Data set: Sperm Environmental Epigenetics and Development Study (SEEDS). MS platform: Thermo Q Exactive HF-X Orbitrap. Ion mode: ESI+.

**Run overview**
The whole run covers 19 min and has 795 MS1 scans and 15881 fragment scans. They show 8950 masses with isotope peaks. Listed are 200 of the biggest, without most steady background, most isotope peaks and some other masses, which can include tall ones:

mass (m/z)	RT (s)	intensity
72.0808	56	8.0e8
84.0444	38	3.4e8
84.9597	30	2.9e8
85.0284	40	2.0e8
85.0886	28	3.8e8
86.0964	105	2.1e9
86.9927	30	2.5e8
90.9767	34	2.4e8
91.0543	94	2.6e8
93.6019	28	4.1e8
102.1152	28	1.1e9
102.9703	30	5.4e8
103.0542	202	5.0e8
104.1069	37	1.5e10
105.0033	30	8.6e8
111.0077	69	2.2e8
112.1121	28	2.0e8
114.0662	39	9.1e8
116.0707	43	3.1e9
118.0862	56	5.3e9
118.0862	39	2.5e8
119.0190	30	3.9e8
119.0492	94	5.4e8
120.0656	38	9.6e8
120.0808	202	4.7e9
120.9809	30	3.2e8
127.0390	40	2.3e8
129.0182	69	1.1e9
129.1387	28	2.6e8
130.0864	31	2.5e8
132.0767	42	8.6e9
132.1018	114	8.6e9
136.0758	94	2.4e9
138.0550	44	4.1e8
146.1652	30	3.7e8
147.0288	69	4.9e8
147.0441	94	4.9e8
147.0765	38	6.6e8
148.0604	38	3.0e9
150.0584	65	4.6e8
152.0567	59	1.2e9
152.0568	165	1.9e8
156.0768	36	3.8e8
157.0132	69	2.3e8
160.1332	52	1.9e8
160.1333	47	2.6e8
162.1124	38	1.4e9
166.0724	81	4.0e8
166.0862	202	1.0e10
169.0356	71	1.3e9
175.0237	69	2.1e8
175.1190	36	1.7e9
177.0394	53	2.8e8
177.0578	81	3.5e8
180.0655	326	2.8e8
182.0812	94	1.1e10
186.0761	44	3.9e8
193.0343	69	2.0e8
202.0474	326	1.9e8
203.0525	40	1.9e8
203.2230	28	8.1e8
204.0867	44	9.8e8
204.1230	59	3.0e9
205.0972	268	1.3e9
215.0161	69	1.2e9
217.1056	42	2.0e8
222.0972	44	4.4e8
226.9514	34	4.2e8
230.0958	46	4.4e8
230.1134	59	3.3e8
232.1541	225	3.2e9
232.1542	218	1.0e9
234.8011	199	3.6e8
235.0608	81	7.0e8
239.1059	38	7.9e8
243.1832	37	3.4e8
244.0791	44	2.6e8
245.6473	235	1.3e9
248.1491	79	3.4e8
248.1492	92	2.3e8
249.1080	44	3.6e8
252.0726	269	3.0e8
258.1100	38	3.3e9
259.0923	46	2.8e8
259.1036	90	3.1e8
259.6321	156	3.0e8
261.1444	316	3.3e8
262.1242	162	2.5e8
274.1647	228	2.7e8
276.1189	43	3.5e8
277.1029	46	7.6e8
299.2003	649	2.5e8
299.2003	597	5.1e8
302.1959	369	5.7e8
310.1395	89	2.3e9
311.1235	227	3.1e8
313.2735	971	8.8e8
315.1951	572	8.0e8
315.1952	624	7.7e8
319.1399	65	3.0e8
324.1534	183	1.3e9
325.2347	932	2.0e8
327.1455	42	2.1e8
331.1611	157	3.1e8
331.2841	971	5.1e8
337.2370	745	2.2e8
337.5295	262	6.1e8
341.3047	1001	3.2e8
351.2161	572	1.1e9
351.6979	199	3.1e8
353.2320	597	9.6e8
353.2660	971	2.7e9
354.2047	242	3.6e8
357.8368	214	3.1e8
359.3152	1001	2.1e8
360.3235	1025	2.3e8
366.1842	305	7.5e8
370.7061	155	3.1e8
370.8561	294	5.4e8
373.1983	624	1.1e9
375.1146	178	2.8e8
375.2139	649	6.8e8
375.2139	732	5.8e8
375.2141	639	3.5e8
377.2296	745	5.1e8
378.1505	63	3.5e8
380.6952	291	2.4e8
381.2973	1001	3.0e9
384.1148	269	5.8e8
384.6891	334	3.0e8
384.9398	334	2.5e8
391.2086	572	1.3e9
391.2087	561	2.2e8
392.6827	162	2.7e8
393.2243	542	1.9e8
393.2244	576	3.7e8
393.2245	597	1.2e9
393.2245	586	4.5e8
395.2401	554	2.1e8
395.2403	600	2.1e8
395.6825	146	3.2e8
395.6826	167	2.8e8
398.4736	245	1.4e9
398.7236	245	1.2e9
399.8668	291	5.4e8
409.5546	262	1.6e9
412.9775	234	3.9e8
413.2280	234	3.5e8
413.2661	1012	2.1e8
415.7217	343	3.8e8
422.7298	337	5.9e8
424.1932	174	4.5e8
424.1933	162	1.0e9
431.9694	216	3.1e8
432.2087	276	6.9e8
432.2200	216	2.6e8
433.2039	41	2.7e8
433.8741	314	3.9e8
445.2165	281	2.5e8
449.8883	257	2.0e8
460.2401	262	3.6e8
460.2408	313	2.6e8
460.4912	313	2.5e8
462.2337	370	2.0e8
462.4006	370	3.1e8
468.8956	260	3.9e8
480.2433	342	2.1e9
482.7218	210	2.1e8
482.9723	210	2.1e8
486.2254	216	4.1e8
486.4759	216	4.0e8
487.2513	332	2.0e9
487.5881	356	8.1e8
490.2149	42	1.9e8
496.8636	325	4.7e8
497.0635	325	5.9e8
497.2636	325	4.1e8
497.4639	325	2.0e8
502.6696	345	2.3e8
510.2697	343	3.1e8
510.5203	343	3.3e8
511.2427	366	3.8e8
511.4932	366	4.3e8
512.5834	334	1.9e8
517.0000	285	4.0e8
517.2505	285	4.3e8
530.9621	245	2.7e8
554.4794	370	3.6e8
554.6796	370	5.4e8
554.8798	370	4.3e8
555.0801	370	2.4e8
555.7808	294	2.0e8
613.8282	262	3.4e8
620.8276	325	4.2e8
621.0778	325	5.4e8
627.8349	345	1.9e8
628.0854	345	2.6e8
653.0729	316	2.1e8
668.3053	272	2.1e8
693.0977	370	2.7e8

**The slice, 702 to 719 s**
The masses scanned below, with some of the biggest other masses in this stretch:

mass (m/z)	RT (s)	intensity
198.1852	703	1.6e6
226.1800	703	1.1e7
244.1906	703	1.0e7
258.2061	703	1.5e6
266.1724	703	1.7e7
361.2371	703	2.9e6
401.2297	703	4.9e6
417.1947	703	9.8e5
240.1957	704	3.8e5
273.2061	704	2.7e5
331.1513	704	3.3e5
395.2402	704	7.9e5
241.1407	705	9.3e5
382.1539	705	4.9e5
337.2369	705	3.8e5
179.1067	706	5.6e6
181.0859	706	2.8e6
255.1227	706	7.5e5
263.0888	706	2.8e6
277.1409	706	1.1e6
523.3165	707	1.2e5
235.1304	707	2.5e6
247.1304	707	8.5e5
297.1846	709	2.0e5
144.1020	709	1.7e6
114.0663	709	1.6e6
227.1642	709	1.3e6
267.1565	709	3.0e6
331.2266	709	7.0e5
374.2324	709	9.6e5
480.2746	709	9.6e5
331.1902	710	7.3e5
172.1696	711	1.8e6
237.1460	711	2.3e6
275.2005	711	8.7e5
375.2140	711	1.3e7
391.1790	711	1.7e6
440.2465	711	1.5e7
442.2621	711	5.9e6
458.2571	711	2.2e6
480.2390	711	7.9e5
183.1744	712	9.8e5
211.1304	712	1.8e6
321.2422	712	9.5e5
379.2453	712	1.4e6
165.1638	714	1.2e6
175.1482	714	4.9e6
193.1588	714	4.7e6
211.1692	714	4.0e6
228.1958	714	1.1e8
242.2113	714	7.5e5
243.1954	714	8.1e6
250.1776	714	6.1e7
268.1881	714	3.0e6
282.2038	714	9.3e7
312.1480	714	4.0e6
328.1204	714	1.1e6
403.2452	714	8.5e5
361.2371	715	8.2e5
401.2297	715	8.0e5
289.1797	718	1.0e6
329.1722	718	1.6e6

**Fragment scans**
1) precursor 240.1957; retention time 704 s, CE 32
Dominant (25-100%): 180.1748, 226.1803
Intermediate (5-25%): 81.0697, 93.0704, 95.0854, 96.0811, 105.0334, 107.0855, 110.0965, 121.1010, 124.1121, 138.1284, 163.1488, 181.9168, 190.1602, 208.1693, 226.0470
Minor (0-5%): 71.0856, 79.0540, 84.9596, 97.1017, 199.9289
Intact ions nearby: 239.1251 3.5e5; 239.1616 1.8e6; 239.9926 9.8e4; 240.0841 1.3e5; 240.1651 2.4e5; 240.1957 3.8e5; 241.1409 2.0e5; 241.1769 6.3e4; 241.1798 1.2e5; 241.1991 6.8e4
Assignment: Composition C14H26NO2+; not identified further.
Annotated peaks: m/z 71.0856 C5H11+ | m/z 81.0697 C6H9+ | m/z 93.0704 C7H9+ | m/z 95.0854 C7H11+ | m/z 96.0811 C6H10N+ | m/z 105.0334 C7H5O+ | m/z 107.0855 C8H11+ | m/z 110.0965 C7H12N+ | m/z 121.1010 C9H13+ | m/z 124.1121 C8H14N+ | m/z 138.1284 C9H16N+ | m/z 163.1488 C12H19+ loss of C2H7NO2 | m/z 180.1748 C12H22N+ loss of C2H4O2 | m/z 208.1693 C13H22NO+ loss of CH4O | m/z 226.1803 C13H24NO2+ loss of CH2

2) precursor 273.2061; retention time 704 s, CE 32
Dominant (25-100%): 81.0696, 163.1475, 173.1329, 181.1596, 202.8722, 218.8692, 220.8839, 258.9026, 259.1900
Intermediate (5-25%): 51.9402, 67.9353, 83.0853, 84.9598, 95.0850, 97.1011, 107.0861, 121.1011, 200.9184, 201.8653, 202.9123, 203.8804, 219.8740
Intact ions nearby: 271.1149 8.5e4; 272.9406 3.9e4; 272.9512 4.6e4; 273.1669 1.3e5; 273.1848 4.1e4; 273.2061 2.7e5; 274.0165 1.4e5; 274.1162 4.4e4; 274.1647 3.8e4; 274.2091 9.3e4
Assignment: C15H29O4+; most likely C15H28O4 as [M+H]+. No structure assigned.

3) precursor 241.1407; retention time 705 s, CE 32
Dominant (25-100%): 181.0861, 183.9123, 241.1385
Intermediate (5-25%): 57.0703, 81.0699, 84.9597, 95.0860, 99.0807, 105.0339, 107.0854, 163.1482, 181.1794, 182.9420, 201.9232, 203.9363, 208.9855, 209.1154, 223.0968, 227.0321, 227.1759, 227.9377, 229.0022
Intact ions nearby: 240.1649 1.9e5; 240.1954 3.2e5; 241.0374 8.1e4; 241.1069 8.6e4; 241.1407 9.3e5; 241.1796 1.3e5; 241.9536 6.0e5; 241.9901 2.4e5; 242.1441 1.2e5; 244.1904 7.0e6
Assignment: Losses from the precursor: CH4O to 209.1154. By mass alone: 99.0807 C6H11O+, 57.0703 C4H9+. No formula scored well. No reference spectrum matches.

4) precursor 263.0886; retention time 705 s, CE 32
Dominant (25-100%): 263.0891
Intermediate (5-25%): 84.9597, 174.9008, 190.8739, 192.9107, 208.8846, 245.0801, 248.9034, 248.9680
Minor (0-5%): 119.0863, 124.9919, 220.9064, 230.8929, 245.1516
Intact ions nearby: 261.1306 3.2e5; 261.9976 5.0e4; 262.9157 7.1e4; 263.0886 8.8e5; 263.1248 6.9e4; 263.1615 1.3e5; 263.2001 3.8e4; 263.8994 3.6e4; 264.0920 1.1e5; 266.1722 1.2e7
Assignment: Composition C12H16NaO5+; not identified further. This scan alone may not settle the call.

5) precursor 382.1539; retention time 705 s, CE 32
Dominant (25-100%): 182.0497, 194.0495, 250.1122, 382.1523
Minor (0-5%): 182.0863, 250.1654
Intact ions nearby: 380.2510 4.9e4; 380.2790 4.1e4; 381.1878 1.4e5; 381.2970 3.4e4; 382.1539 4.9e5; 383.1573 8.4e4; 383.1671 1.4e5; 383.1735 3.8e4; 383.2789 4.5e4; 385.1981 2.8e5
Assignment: Losses from the precursor: C5H8O4 to 250.1122. Formula candidates: C15H30NO6P2+, score 0.41. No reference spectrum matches.

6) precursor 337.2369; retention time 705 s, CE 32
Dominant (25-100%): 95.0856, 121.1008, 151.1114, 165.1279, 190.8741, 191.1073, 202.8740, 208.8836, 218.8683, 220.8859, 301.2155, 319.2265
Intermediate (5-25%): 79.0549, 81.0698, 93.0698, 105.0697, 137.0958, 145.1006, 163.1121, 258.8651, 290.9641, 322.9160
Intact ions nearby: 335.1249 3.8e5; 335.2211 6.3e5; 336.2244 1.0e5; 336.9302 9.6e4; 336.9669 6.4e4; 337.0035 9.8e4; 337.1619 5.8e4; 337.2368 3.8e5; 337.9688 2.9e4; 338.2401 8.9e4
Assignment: Losses from the precursor: H2O to 319.2265, 2 H2O to 301.2155. By mass alone: 165.1279 C11H17O+, 163.1121 C11H15O+, 137.0958 C9H13O+, 121.1008 C9H13+, 105.0697 C8H9+, 95.0856 C7H11+, 93.0698 C7H9+, 81.0698 C6H9+. No formula scored well. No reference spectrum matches.

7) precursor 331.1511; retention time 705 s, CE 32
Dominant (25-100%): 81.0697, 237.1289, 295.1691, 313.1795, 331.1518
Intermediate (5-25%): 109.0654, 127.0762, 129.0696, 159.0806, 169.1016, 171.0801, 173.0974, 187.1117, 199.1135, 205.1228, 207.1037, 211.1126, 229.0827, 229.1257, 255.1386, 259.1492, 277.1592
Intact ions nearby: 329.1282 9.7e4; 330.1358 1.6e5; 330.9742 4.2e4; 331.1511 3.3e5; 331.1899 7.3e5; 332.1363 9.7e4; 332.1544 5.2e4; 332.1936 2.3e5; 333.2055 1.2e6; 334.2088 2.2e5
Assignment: Best ion formula, uncertain: C17H24NaO5+. Another ion of the same compound would help confirm this. The spectrum may be mixed.

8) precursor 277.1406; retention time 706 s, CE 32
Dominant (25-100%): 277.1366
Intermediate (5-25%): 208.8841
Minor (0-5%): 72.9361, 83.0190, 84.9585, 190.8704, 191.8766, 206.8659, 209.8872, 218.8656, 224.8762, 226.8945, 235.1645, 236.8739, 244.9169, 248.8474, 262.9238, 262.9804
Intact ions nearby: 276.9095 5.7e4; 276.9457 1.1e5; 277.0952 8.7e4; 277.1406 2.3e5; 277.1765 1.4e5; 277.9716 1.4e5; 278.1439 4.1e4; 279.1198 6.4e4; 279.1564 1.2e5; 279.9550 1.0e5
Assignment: Reads as inorganic or metal-containing ion. The spectrum may be mixed.

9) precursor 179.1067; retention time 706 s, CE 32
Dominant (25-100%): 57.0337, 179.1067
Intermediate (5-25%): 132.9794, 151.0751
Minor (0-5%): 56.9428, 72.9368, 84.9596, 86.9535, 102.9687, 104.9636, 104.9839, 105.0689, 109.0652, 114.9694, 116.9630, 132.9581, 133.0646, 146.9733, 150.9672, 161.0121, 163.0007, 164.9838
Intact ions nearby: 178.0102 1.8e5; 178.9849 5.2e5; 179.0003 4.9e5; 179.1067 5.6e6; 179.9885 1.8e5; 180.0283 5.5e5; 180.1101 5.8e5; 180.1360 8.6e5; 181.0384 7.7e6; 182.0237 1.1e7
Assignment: C11H15O2+; most likely C11H14O2 as [M+H]+. No structure assigned.
Ranked candidates for C11H14O2 [M+H]+: 1-(4-ethoxyphenyl)propan-1-one, CCOc1ccc(C(=O)CC)cc1: 19% | none of these: 81%
Annotated peaks: m/z 57.0337 C3H5O+ | m/z 133.0646 C9H9O+ loss of C2H6O | m/z 151.0751 C9H11O2+ loss of C2H4 | m/z 179.1067 C11H15O2+ (precursor)

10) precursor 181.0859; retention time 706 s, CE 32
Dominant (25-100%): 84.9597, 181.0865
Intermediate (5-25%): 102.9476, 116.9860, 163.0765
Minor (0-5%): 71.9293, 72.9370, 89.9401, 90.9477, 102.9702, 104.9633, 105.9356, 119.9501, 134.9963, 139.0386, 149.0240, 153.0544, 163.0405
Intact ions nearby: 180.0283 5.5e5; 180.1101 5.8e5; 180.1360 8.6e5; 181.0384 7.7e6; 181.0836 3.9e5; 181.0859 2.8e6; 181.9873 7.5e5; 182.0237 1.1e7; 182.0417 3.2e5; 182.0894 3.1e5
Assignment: Composition C10H13O3+; not identified further. This scan alone may not settle the call. Much of the strong signal is not assigned to this ion. The spectrum may be mixed.

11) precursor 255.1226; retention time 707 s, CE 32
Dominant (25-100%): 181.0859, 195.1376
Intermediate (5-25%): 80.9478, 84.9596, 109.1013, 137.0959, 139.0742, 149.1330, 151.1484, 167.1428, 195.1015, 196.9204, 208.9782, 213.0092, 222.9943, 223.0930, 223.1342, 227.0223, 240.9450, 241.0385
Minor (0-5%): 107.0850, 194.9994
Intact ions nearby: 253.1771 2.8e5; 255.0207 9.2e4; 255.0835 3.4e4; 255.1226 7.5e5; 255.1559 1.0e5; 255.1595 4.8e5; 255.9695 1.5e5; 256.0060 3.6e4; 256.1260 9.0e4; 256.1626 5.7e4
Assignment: C13H19O5+; most likely C13H18O5 as [M+H]+. No structure assigned. This scan alone may not settle the call.
Annotated peaks: m/z 107.0850 C8H11+ | m/z 109.1013 C8H13+ | m/z 137.0959 C9H13O+ | m/z 149.1330 C11H17+ | m/z 167.1428 C11H19O+ loss of C2O4 | m/z 181.0859 C10H13O3+ loss of C3H6O2 | m/z 195.1015 C11H15O3+ loss of C2H4O2

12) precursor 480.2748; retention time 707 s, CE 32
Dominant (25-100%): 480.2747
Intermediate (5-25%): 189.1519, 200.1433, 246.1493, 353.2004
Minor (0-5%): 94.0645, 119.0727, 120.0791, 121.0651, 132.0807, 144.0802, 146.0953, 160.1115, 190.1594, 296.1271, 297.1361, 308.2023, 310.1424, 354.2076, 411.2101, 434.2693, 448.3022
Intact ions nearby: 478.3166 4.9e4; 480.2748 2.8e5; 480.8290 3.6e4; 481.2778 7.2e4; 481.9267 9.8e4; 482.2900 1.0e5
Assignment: C29H38NO5+; most likely C29H37NO5 as [M+H]+. No structure assigned.
Annotated peaks: m/z 94.0645 C6H8N+ | m/z 121.0651 C8H9O+ | m/z 132.0807 C9H10N+ | m/z 144.0802 C10H10N+ | m/z 160.1115 C11H14N+ | m/z 189.1519 C13H19N+• | m/z 190.1594 C13H20N+ | m/z 200.1433 C14H18N+ | m/z 246.1493 C15H20NO2+ | m/z 297.1361 C18H19NO3+• | m/z 354.2076 C22H28NO3+ | m/z 434.2693 C28H36NO3+ loss of CH2O2 | m/z 480.2747 C29H38NO5+ (precursor)

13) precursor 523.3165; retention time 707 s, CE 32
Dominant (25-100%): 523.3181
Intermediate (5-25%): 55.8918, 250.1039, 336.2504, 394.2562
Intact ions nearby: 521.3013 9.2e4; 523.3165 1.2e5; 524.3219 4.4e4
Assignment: Best ion formula, uncertain: C31H43N2O5+. This scan alone may not settle the call.

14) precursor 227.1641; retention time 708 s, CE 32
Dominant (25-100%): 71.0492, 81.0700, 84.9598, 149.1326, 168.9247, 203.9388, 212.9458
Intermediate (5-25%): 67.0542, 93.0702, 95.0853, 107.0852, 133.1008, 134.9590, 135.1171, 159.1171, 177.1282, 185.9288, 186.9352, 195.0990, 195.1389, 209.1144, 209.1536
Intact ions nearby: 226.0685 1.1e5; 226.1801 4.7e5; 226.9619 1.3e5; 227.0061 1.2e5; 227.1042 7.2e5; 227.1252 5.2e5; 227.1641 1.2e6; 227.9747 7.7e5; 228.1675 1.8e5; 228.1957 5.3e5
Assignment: C13H23O3+; most likely C13H22O3 as [M+H]+. No structure assigned. The spectrum may be mixed.
Annotated peaks: m/z 67.0542 C5H7+ | m/z 71.0492 C4H7O+ | m/z 81.0700 C6H9+ | m/z 93.0702 C7H9+ | m/z 95.0853 C7H11+ | m/z 107.0852 C8H11+ | m/z 133.1008 C10H13+ | m/z 135.1171 C10H15+ loss of C3H8O3 | m/z 149.1326 C11H17+ loss of C2H6O3 | m/z 159.1171 C12H15+ | m/z 177.1282 C12H17O+ | m/z 195.1389 C12H19O2+ loss of CH4O | m/z 209.1536 C13H21O2+ loss of H2O

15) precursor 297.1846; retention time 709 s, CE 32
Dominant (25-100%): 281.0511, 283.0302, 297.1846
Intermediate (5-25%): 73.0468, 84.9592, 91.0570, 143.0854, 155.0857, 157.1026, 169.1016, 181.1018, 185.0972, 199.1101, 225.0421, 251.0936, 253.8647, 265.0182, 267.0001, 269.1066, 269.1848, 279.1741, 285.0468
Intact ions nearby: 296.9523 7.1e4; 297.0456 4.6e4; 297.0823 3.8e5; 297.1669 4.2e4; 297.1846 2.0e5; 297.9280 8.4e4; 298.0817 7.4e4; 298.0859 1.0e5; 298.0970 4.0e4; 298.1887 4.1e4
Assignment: Composition C20H25O2+; not identified further. This scan alone may not settle the call. The spectrum may be mixed.

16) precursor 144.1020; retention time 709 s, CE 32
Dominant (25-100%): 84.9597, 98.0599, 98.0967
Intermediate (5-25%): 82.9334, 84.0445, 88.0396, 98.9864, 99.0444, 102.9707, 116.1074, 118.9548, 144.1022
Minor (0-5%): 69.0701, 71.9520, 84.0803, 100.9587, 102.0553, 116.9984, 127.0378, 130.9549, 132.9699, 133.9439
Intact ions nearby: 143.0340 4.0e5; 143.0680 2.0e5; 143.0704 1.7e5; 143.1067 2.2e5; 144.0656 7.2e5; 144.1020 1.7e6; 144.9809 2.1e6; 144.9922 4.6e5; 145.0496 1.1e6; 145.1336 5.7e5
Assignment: Composition C7H14NO2+; not identified further.

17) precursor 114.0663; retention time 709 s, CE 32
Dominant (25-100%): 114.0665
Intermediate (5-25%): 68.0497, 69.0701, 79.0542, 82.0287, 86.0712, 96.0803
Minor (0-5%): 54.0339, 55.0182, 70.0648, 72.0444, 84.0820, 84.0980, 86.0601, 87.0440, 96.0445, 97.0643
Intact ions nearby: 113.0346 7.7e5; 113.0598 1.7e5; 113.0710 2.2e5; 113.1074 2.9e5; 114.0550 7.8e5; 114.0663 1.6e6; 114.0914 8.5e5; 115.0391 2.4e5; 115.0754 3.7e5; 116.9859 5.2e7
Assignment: Composition C4H8N3O+; not identified further. The spectrum may be mixed.

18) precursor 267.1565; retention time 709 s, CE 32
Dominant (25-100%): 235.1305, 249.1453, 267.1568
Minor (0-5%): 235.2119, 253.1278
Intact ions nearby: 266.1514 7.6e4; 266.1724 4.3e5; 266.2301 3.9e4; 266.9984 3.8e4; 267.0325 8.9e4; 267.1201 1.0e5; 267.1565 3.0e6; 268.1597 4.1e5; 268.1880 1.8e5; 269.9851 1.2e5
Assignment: C13H24NaO4+; most likely C13H24O4 as [M+Na]+. No structure assigned. This scan alone may not settle the call.
Ranked candidates for C13H24O4 [M+Na]+: Brassylic acid, O=C(O)CCCCCCCCCCCC(=O)O: 12% | none of these: 88%
Annotated peaks: m/z 235.1305 C12H20NaO3+ loss of CH4O | m/z 249.1453 C13H22NaO3+ loss of H2O | m/z 267.1568 C13H24NaO4+ (precursor)

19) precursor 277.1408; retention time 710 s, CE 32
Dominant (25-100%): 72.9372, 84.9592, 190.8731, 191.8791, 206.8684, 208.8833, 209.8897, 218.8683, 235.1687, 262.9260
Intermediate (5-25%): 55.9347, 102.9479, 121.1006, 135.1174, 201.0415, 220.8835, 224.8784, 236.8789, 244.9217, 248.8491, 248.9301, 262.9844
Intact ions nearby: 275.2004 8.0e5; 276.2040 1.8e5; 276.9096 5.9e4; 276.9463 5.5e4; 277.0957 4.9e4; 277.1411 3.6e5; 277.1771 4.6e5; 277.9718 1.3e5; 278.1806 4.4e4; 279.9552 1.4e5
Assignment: Reads as inorganic or metal-containing ion. The spectrum may be mixed.

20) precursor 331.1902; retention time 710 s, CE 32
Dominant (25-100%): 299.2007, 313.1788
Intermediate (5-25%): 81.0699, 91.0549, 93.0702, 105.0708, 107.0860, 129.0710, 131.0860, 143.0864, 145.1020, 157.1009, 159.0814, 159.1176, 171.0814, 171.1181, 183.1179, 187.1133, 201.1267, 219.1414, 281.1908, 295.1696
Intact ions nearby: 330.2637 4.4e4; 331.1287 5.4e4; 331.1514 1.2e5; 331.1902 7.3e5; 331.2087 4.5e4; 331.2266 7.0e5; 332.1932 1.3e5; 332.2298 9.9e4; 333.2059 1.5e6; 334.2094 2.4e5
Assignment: Composition C20H27O4+; not identified further. The spectrum may be mixed.

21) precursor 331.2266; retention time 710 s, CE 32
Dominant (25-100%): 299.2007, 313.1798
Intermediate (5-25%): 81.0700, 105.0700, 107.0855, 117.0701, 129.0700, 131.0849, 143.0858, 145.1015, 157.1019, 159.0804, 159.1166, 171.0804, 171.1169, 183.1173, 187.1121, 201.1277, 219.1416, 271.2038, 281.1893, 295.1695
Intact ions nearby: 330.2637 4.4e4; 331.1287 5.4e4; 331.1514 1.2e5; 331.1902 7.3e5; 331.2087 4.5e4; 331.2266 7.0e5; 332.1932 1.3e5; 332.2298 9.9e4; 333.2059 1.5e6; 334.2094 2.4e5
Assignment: Composition C21H31O3+; not identified further.
Annotated peaks: m/z 81.0700 C6H9+ | m/z 105.0700 C8H9+ | m/z 107.0855 C8H11+ | m/z 117.0701 C9H9+ | m/z 129.0700 C10H9+ | m/z 131.0849 C10H11+ | m/z 143.0858 C11H11+ | m/z 145.1015 C11H13+ | m/z 157.1019 C12H13+ | m/z 159.0804 C11H11O+ | m/z 159.1166 C12H15+ | m/z 171.0804 C12H11O+ | m/z 171.1169 C13H15+ | m/z 183.1173 C14H15+ | m/z 187.1121 C13H15O+ | m/z 201.1277 C14H17O+ | m/z 281.1893 C20H25O+ | m/z 299.2007 C20H27O2+ loss of CH4O

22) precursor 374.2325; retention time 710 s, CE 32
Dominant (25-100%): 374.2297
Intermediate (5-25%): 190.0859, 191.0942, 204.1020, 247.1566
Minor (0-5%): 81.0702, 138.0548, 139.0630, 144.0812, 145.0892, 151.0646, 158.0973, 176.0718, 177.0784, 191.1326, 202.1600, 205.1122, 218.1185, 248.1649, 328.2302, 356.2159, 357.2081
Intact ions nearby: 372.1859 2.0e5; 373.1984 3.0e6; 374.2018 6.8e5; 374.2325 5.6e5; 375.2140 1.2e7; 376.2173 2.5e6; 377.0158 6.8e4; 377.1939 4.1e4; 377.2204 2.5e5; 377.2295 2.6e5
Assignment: By mass alone: 144.0812 C10H10N+, 138.0548 C7H8NO2+. No formula scored well. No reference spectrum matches. The spectrum may be mixed.

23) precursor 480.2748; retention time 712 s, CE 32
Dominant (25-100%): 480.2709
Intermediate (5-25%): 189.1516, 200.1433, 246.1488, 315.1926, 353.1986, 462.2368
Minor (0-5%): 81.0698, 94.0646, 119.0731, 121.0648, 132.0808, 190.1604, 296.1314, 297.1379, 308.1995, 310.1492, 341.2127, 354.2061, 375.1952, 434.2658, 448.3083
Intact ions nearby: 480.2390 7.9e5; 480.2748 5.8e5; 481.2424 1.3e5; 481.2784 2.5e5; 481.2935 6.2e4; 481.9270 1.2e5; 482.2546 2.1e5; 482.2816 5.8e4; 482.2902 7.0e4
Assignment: By mass alone: 132.0808 C9H10N+, 121.0648 C8H9O+, 94.0646 C6H8N+, 81.0698 C6H9+. No formula scored well. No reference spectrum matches. The spectrum may be mixed.

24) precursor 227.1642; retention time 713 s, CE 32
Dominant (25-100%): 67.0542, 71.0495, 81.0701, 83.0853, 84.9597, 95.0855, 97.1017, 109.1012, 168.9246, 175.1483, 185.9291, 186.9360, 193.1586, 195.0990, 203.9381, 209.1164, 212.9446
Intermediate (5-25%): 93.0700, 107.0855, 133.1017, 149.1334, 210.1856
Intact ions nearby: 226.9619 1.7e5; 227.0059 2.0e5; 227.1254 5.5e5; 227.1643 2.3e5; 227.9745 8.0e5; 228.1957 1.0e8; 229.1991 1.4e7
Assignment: By mass alone: 109.1012 C8H13+, 107.0855 C8H11+, 97.1017 C7H13+, 95.0855 C7H11+, 93.0700 C7H9+, 83.0853 C6H11+, 81.0701 C6H9+, 71.0495 C4H7O+, 67.0542 C5H7+. No formula scored well. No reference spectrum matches. The spectrum may be mixed.

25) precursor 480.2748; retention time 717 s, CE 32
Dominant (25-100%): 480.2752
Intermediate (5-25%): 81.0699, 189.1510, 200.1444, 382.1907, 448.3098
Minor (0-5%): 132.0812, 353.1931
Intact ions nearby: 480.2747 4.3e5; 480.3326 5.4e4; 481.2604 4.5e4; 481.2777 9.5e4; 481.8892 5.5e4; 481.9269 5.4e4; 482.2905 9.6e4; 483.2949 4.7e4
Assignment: C29H38NO5+; most likely C29H37NO5 as [M+H]+. No structure assigned. This scan alone may not settle the call.
Annotated peaks: m/z 81.0699 C6H9+ | m/z 132.0812 C9H10N+ | m/z 189.1510 C13H19N+• | m/z 200.1444 C14H18N+ | m/z 480.2752 C29H38NO5+ (precursor)

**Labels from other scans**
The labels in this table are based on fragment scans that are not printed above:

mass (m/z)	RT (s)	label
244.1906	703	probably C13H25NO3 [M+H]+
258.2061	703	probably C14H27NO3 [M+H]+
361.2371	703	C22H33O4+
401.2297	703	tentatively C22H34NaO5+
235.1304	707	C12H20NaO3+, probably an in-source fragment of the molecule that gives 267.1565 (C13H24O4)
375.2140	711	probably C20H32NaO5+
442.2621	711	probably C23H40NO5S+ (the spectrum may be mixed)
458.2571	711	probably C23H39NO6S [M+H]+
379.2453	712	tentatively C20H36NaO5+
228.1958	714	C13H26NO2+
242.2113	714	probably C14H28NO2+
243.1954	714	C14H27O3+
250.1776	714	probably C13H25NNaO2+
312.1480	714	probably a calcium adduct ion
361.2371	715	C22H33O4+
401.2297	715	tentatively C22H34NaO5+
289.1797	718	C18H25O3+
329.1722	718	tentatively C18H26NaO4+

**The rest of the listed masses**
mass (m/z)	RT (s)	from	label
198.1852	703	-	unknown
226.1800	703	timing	probably [M+H-H2O]+ of the molecule that gives 244.1906 (C13H25NO3)
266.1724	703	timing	probably [M+Na]+ of the molecule that gives 244.1906 (C13H25NO3)
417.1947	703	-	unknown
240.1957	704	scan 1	C14H26NO2+
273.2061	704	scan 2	probably C15H28O4 [M+H]+
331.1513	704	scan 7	tentatively C17H24NaO5+ (the spectrum may be mixed)
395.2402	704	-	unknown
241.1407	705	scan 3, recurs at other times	unknown (perhaps background, or a peak's tail)
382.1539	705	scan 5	unknown
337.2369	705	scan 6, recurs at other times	unknown (perhaps background, or a peak's tail)
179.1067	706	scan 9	probably C11H14O2 [M+H]+
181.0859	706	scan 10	probably C10H13O3+ (the spectrum may be mixed)
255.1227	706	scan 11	probably C13H18O5 [M+H]+
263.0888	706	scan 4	probably C12H16NaO5+
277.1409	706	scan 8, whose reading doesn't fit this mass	unknown
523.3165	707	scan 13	tentatively C31H43N2O5+
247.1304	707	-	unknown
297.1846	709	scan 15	probably C20H25O2+ (the spectrum may be mixed)
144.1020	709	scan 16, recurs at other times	probably C7H14NO2+ (perhaps background, or a peak's tail)
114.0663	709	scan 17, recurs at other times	probably C4H8N3O+ (the spectrum may be mixed) (perhaps background, or a peak's tail)
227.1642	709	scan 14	probably C13H22O3 [M+H]+ (the spectrum may be mixed)
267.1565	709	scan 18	probably C13H24O4 [M+Na]+
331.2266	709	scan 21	C21H31O3+
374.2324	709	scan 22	unknown
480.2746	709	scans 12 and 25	probably C29H37NO5 [M+H]+
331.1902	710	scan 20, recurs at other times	probably C20H27O4+ (the spectrum may be mixed) (perhaps background, or a peak's tail)
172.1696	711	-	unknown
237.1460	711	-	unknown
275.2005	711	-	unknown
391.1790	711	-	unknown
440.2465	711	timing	probably [M+H-H2O]+ of the molecule that gives 458.2571 (C23H39NO6S)
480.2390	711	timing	probably [M+Na]+ of the molecule that gives 458.2571 (C23H39NO6S)
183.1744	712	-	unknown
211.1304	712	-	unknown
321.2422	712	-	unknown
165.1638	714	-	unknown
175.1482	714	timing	probably [M+H-2H2O]+ of the molecule that gives 228.1958 (C13H22O2)
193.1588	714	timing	probably [M+H-H2O]+ of the molecule that gives 228.1958 (C13H22O2)
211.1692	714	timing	probably [M+H]+ of the molecule that gives 228.1958 (C13H22O2)
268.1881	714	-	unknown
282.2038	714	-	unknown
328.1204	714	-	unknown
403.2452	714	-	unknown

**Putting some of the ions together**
- At 703 s, 3 masses probably come from one molecule, C13H25NO3: 244.1906 [M+H]+, 266.1724 [M+Na]+ and 226.1800 [M+H-H2O]+.
- At 709 s, 2 masses probably come from one molecule, C13H24O4: 267.1565 [M+Na]+ and 235.1304 fragment.
- At 711 s, 3 masses probably come from one molecule, C23H39NO6S: 458.2571 [M+H]+, 480.2390 [M+Na]+ and 440.2465 [M+H-H2O]+.
- At 714 s, 4 masses probably come from one molecule, C13H22O2: 228.1958 [M+NH4]+, 211.1692 [M+H]+, 193.1588 [M+H-H2O]+ and 175.1482 [M+H-2H2O]+.